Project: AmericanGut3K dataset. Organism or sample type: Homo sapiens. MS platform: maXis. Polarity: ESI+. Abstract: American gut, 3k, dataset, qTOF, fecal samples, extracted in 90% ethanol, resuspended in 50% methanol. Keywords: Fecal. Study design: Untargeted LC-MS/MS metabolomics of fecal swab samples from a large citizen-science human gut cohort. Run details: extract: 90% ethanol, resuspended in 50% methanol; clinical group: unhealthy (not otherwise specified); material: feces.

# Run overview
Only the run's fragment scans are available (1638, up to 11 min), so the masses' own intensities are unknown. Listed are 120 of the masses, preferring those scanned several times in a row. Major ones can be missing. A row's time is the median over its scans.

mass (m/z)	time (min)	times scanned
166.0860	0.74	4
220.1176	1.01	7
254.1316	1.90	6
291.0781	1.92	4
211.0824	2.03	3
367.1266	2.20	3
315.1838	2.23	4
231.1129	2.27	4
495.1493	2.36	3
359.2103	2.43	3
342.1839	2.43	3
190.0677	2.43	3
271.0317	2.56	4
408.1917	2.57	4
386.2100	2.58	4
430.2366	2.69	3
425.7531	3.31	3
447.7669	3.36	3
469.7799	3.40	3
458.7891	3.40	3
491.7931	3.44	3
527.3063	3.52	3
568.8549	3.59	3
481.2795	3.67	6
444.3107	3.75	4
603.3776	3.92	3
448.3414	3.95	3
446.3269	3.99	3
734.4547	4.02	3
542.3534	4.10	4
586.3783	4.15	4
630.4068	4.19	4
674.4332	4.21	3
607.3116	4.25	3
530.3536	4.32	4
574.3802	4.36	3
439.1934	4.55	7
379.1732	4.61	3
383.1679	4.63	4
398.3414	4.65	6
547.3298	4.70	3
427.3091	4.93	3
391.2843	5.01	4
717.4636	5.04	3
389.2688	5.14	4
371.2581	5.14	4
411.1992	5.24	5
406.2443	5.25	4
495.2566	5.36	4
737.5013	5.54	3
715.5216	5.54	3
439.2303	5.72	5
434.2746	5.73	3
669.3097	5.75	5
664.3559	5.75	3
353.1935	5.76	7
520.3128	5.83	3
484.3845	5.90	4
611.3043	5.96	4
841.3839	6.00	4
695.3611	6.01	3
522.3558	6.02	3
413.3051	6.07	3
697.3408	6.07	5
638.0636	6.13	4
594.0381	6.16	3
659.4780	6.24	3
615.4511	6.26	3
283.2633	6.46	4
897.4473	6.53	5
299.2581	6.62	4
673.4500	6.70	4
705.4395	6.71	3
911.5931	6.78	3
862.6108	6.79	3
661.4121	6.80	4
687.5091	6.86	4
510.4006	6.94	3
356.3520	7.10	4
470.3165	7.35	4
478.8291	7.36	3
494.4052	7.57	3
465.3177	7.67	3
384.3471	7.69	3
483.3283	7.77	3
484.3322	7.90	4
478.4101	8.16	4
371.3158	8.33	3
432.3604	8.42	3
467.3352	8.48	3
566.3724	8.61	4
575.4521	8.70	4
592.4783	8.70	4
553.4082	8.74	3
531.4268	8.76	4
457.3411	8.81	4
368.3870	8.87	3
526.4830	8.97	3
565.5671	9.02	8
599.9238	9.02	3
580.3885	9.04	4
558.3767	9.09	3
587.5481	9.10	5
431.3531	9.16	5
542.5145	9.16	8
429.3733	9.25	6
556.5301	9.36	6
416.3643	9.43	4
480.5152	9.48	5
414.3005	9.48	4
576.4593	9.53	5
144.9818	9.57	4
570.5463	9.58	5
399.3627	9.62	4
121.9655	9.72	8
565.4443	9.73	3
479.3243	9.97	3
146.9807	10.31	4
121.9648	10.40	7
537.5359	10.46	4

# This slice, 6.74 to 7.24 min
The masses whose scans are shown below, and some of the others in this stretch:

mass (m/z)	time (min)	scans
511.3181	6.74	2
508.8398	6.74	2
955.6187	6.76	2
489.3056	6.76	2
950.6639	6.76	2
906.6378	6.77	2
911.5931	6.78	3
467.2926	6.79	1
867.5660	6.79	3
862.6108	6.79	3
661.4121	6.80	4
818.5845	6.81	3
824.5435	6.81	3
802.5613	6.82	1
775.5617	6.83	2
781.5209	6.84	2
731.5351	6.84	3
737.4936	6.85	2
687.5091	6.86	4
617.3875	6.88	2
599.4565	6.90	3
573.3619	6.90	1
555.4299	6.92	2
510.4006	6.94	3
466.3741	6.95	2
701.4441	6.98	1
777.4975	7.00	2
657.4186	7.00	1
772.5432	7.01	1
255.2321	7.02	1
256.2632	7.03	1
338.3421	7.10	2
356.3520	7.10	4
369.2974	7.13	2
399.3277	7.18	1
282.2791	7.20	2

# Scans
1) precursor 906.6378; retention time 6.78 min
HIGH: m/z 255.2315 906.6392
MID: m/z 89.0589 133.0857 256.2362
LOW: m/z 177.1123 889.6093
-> [M+NH4]+ of C44H88O17; probably CCCCCCCCCCCCCC(=O)OCCOCCOCCOCCOCCOCCOCCOCCOCCOCCOCCOCCOCCOCCOCCO or a near isomer.
Assigned peaks: 89.0589 C4H9O2+; 255.2315 C16H31O2+; 906.6392 C44H92NO17+ precursor

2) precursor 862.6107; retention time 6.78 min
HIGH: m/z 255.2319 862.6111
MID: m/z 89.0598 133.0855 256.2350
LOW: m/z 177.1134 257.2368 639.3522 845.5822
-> [M+NH4]+ of C42H84O16; probably CCCCCCCCCCCCCC(=O)OCCOCCOCCOCCOCCOCCOCCOCCOCCOCCOCCOCCOCCOCCO or a near isomer. Class: Fatty Acyls.
Assigned peaks: 89.0598 C4H9O2+; 255.2319 C16H31O2+; 862.6111 C42H88NO16+ precursor

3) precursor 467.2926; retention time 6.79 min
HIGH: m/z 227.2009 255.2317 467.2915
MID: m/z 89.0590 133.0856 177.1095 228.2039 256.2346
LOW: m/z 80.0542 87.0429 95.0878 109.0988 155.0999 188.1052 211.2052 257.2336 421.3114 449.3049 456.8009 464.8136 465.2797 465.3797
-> [M+Na]+ of C31H40O2; best candidate, uncertain: Menaquinone-4, CC(C)=CCCC(C)=CCCC(C)=CCCC(C)=CCC1=C(C)C(=O)c2ccccc2C1=O. A better scan would help confirm this.
Assigned peaks: 211.2052 C14H27O+; 227.2009 C14H27O2+; 255.2317 C16H31O2+; 467.2915 C31H40NaO2+ precursor
Possible structures for C31H40O2 [M+Na]+ (probability): Menaquinone-4, CC(C)=CCCC(C)=CCCC(C)=CCCC(C)=CCC1=C(C)C(=O)c2ccccc2C1=O (0.53); none of these (0.47)

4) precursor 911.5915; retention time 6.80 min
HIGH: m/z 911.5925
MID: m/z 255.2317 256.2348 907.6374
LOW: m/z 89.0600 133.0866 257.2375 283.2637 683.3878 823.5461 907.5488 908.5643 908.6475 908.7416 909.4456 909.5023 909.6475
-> Appears at about the same time as scan 1, and the two masses fit one molecule, C44H88O17, as [M+NH4]+ there and [M+Na]+ here. [M+Na]+ of C44H88O17; probably CCCCCCCCCCCCCC(=O)OCCOCCOCCOCCOCCOCCOCCOCCOCCOCCOCCOCCOCCOCCOCCO or a near isomer.

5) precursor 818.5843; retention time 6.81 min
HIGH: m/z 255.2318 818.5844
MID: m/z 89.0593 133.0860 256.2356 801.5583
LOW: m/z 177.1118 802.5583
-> [M+NH4]+ of C40H80O15; probably CCCCCCCCCCCCCC(=O)OCCOCCOCCOCCOCCOCCOCCOCCOCCOCCOCCOCCOCCO or a near isomer. Class: Fatty Acyls.
Assigned peaks: 89.0593 C4H9O2+; 255.2318 C16H31O2+; 801.5583 C40H81O15+ (NH3 lost); 818.5844 C40H84NO15+ precursor

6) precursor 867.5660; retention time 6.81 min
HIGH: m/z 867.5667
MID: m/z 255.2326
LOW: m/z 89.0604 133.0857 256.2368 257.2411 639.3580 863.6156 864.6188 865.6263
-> Appears at about the same time as scan 2, and the two masses fit one molecule, C42H84O16, as [M+NH4]+ there and [M+Na]+ here. So this ion is probably C42H84NaO16+.

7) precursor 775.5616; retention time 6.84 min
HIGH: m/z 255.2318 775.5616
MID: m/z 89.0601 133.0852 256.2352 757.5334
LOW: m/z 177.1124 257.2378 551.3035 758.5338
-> Best ion formula, uncertain: C39H81O14+. What was isolated is the M+2 isotope of that ion.

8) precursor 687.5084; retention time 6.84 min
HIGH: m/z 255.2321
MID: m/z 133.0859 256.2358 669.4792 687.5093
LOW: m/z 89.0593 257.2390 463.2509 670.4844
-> Best ion formula, uncertain: C35H73O12+. Class: Organooxygen compounds. What was isolated is the M+2 isotope of that ion.

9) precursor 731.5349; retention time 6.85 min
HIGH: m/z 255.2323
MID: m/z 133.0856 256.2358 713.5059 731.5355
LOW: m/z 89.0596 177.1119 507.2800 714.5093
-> Best ion formula, uncertain: C37H77O13+. What was isolated is the M+2 isotope of that ion.

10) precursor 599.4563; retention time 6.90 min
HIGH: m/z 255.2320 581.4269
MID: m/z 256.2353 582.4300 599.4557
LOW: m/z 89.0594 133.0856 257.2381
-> Best ion formula, uncertain: C31H65O10+. What was isolated is the M+2 isotope of that ion.

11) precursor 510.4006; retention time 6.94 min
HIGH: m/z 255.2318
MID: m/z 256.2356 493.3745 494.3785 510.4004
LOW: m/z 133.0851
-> [M+NH4]+ of C26H52O8; a weak lead is CCCCCCCCCCCCCC(=O)OCCOCCOCCOCCOCCOCCO or something close to it.
Assigned peaks: 255.2318 C16H31O2+; 493.3745 C26H53O8+ (NH3 lost); 510.4004 C26H56NO8+ precursor

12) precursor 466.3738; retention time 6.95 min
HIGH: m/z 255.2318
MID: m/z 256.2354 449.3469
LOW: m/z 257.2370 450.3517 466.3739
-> [M+NH4]+ of C24H48O7; a weak lead is CCCCCCCCCCCCCC(=O)OCCOCCOCCOCCOCCO or something close to it.
Assigned peaks: 255.2318 C16H31O2+; 449.3469 C24H49O7+ (NH3 lost); 466.3739 C24H52NO7+ precursor

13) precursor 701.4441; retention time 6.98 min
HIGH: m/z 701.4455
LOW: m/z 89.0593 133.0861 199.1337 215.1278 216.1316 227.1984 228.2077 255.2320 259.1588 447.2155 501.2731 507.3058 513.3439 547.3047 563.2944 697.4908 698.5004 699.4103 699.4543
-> Likely formula C35H66O12 ([M+Na]+, ion C35H66NaO12+). Another ion of the same compound would help confirm this.
Assigned peaks: 89.0593 C4H9O2+; 199.1337 C11H19O3+; 215.1278 C11H19O4+; 255.2320 C16H31O2+; 513.3439 C28H49O8+; 547.3047 C25H48NaO11+; 701.4455 C35H66NaO12+ precursor

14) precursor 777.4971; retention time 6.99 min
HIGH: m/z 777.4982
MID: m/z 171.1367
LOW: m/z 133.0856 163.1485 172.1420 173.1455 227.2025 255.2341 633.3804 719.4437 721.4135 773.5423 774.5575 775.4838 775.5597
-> Best ion formula, uncertain: C38H74NaO14+.

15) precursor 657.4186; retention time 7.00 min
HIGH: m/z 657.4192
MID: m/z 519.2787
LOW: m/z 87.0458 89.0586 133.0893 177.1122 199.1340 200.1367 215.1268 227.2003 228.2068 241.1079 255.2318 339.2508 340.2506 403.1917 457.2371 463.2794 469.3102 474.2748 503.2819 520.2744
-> By mass alone: 89.0586 C4H9O2+.

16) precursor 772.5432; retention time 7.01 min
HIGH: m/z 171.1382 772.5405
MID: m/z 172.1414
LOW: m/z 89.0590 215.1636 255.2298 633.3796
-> Likely CCCCCCCC(=O)OCCOCCOCCOCCOCCOCCOCCOCCOCCOCCOCCOC(=O)CCCCCCC (C38H74O14, [M+NH4]+). Class: Glycerolipids.
Assigned peaks: 171.1382 C10H19O2+ (*CCOC(=O)CCCCCCC); 772.5405 C38H78NO14+ precursor
Possible structures for C38H74O14 [M+NH4]+ (probability): CCCCCCCC(=O)OCCOCCOCCOCCOCCOCCOCCOCCOCCOCCOCCOC(=O)CCCCCCC (0.72); CCCCCCCC(=O)OCCOCCOCCOCCOCCOCCOCCOCCOCCOCCOCCOC(=O)C(CC)CCCC (0.06); CCCCC(CC)C(=O)OCCOCCOCCOCCOCCOCCOCCOCCOCCOCCOCCOC(=O)C(CC)CCCC (0.04); none of these (0.18)

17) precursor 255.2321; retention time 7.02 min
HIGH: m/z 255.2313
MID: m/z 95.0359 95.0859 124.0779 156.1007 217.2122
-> Composition C16H31O2+; not identified further. A better scan would help confirm this.

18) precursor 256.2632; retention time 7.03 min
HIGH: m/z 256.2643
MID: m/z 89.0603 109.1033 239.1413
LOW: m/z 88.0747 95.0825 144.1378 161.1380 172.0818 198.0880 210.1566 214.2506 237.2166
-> Likely formula C16H33NO ([M+H]+, ion C16H34NO+).

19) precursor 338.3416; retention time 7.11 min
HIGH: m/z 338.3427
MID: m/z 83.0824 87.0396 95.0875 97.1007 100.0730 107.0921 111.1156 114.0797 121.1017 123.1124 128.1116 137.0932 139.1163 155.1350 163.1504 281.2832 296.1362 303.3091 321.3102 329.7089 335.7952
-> Composition C22H44NO+; not identified further.

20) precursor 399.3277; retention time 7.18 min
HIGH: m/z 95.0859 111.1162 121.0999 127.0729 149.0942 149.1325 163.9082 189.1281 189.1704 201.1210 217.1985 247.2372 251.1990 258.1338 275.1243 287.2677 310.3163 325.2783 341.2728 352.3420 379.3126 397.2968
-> By mass alone: 149.1325 C11H17+, 111.1162 C8H15+, 95.0859 C7H11+.

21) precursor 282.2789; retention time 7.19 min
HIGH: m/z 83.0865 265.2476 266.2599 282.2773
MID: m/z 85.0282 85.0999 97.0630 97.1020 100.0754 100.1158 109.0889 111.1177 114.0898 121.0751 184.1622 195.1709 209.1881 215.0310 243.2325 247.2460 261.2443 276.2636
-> Composition C18H36NO+; not identified further.

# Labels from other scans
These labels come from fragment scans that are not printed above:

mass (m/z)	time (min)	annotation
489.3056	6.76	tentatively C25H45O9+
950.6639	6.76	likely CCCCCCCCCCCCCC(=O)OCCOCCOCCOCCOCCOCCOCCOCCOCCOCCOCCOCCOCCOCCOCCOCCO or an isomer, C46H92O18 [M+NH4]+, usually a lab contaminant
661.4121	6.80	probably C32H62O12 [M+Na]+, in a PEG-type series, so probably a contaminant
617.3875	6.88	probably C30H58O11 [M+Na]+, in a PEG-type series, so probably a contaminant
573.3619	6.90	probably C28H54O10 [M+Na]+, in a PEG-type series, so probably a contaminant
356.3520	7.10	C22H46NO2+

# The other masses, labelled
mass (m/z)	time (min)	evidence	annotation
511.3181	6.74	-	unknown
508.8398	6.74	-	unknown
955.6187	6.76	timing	probably [M+Na]+ of the molecule that gives 950.6639 (C46H92O18), usually a lab contaminant
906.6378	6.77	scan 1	likely CCCCCCCCCCCCCC(=O)OCCOCCOCCOCCOCCOCCOCCOCCOCCOCCOCCOCCOCCOCCOCCO or an isomer, C44H88O17 [M+NH4]+, usually a lab contaminant
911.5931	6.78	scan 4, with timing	probably [M+Na]+ of the molecule that gives 906.6378 (C44H88O17), usually a lab contaminant
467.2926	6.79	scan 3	tentatively Menaquinone-4, C31H40O2 [M+Na]+
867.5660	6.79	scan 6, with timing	probably [M+Na]+ of the molecule that gives 862.6108 (C42H84O16), usually a lab contaminant
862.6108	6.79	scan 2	likely CCCCCCCCCCCCCC(=O)OCCOCCOCCOCCOCCOCCOCCOCCOCCOCCOCCOCCOCCOCCO or an isomer, C42H84O16 [M+NH4]+, usually a lab contaminant
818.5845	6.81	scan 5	likely CCCCCCCCCCCCCC(=O)OCCOCCOCCOCCOCCOCCOCCOCCOCCOCCOCCOCCOCCO or an isomer, C40H80O15 [M+NH4]+, usually a lab contaminant
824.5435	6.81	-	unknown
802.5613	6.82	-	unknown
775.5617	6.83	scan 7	perhaps an isotope peak of C39H81O14+
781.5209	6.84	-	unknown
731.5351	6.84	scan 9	perhaps an isotope peak of C37H77O13+
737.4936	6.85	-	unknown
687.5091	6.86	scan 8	perhaps an isotope peak of C35H73O12+
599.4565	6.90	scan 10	perhaps an isotope peak of C31H65O10+
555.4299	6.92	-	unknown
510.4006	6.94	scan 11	tentatively CCCCCCCCCCCCCC(=O)OCCOCCOCCOCCOCCOCCO or an isomer, C26H52O8 [M+NH4]+, usually a lab contaminant
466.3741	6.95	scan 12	tentatively CCCCCCCCCCCCCC(=O)OCCOCCOCCOCCOCCO or an isomer, C24H48O7 [M+NH4]+, usually a lab contaminant
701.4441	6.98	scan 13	probably C35H66O12 [M+Na]+
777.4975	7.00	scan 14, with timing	probably [M+Na]+ of the molecule that gives 772.5432 (C38H74O14), usually a lab contaminant
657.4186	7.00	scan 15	unknown
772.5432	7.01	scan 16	likely CCCCCCCC(=O)OCCOCCOCCOCCOCCOCCOCCOCCOCCOCCOCCOC(=O)CCCCCCC, C38H74O14 [M+NH4]+, usually a lab contaminant
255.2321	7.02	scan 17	probably C16H31O2+
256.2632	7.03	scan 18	probably C16H33NO [M+H]+
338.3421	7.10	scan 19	probably C22H44NO+
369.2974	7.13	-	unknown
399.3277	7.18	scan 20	unknown
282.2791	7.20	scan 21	probably C18H36NO+

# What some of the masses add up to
- At 6.76 min, 2 masses probably come from one molecule, likely CCCCCCCCCCCCCC(=O)OCCOCCOCCOCCOCCOCCOCCOCCOCCOCCOCCOCCOCCOCCOCCOCCO or an isomer (C46H92O18), usually a lab contaminant: 950.6639 [M+NH4]+ and 955.6187 [M+Na]+.
- At 6.77 min, 2 masses probably come from one molecule, likely CCCCCCCCCCCCCC(=O)OCCOCCOCCOCCOCCOCCOCCOCCOCCOCCOCCOCCOCCOCCOCCO or an isomer (C44H88O17), usually a lab contaminant: 906.6378 [M+NH4]+ and 911.5931 [M+Na]+.
- At 6.79 min, 2 masses probably come from one molecule, likely CCCCCCCCCCCCCC(=O)OCCOCCOCCOCCOCCOCCOCCOCCOCCOCCOCCOCCOCCOCCO or an isomer (C42H84O16), usually a lab contaminant: 862.6108 [M+NH4]+ and 867.5660 [M+Na]+.
- At 7.01 min, 2 masses probably come from one molecule, likely CCCCCCCC(=O)OCCOCCOCCOCCOCCOCCOCCOCCOCCOCCOCCOC(=O)CCCCCCC (C38H74O14), usually a lab contaminant: 772.5432 [M+NH4]+ and 777.4975 [M+Na]+.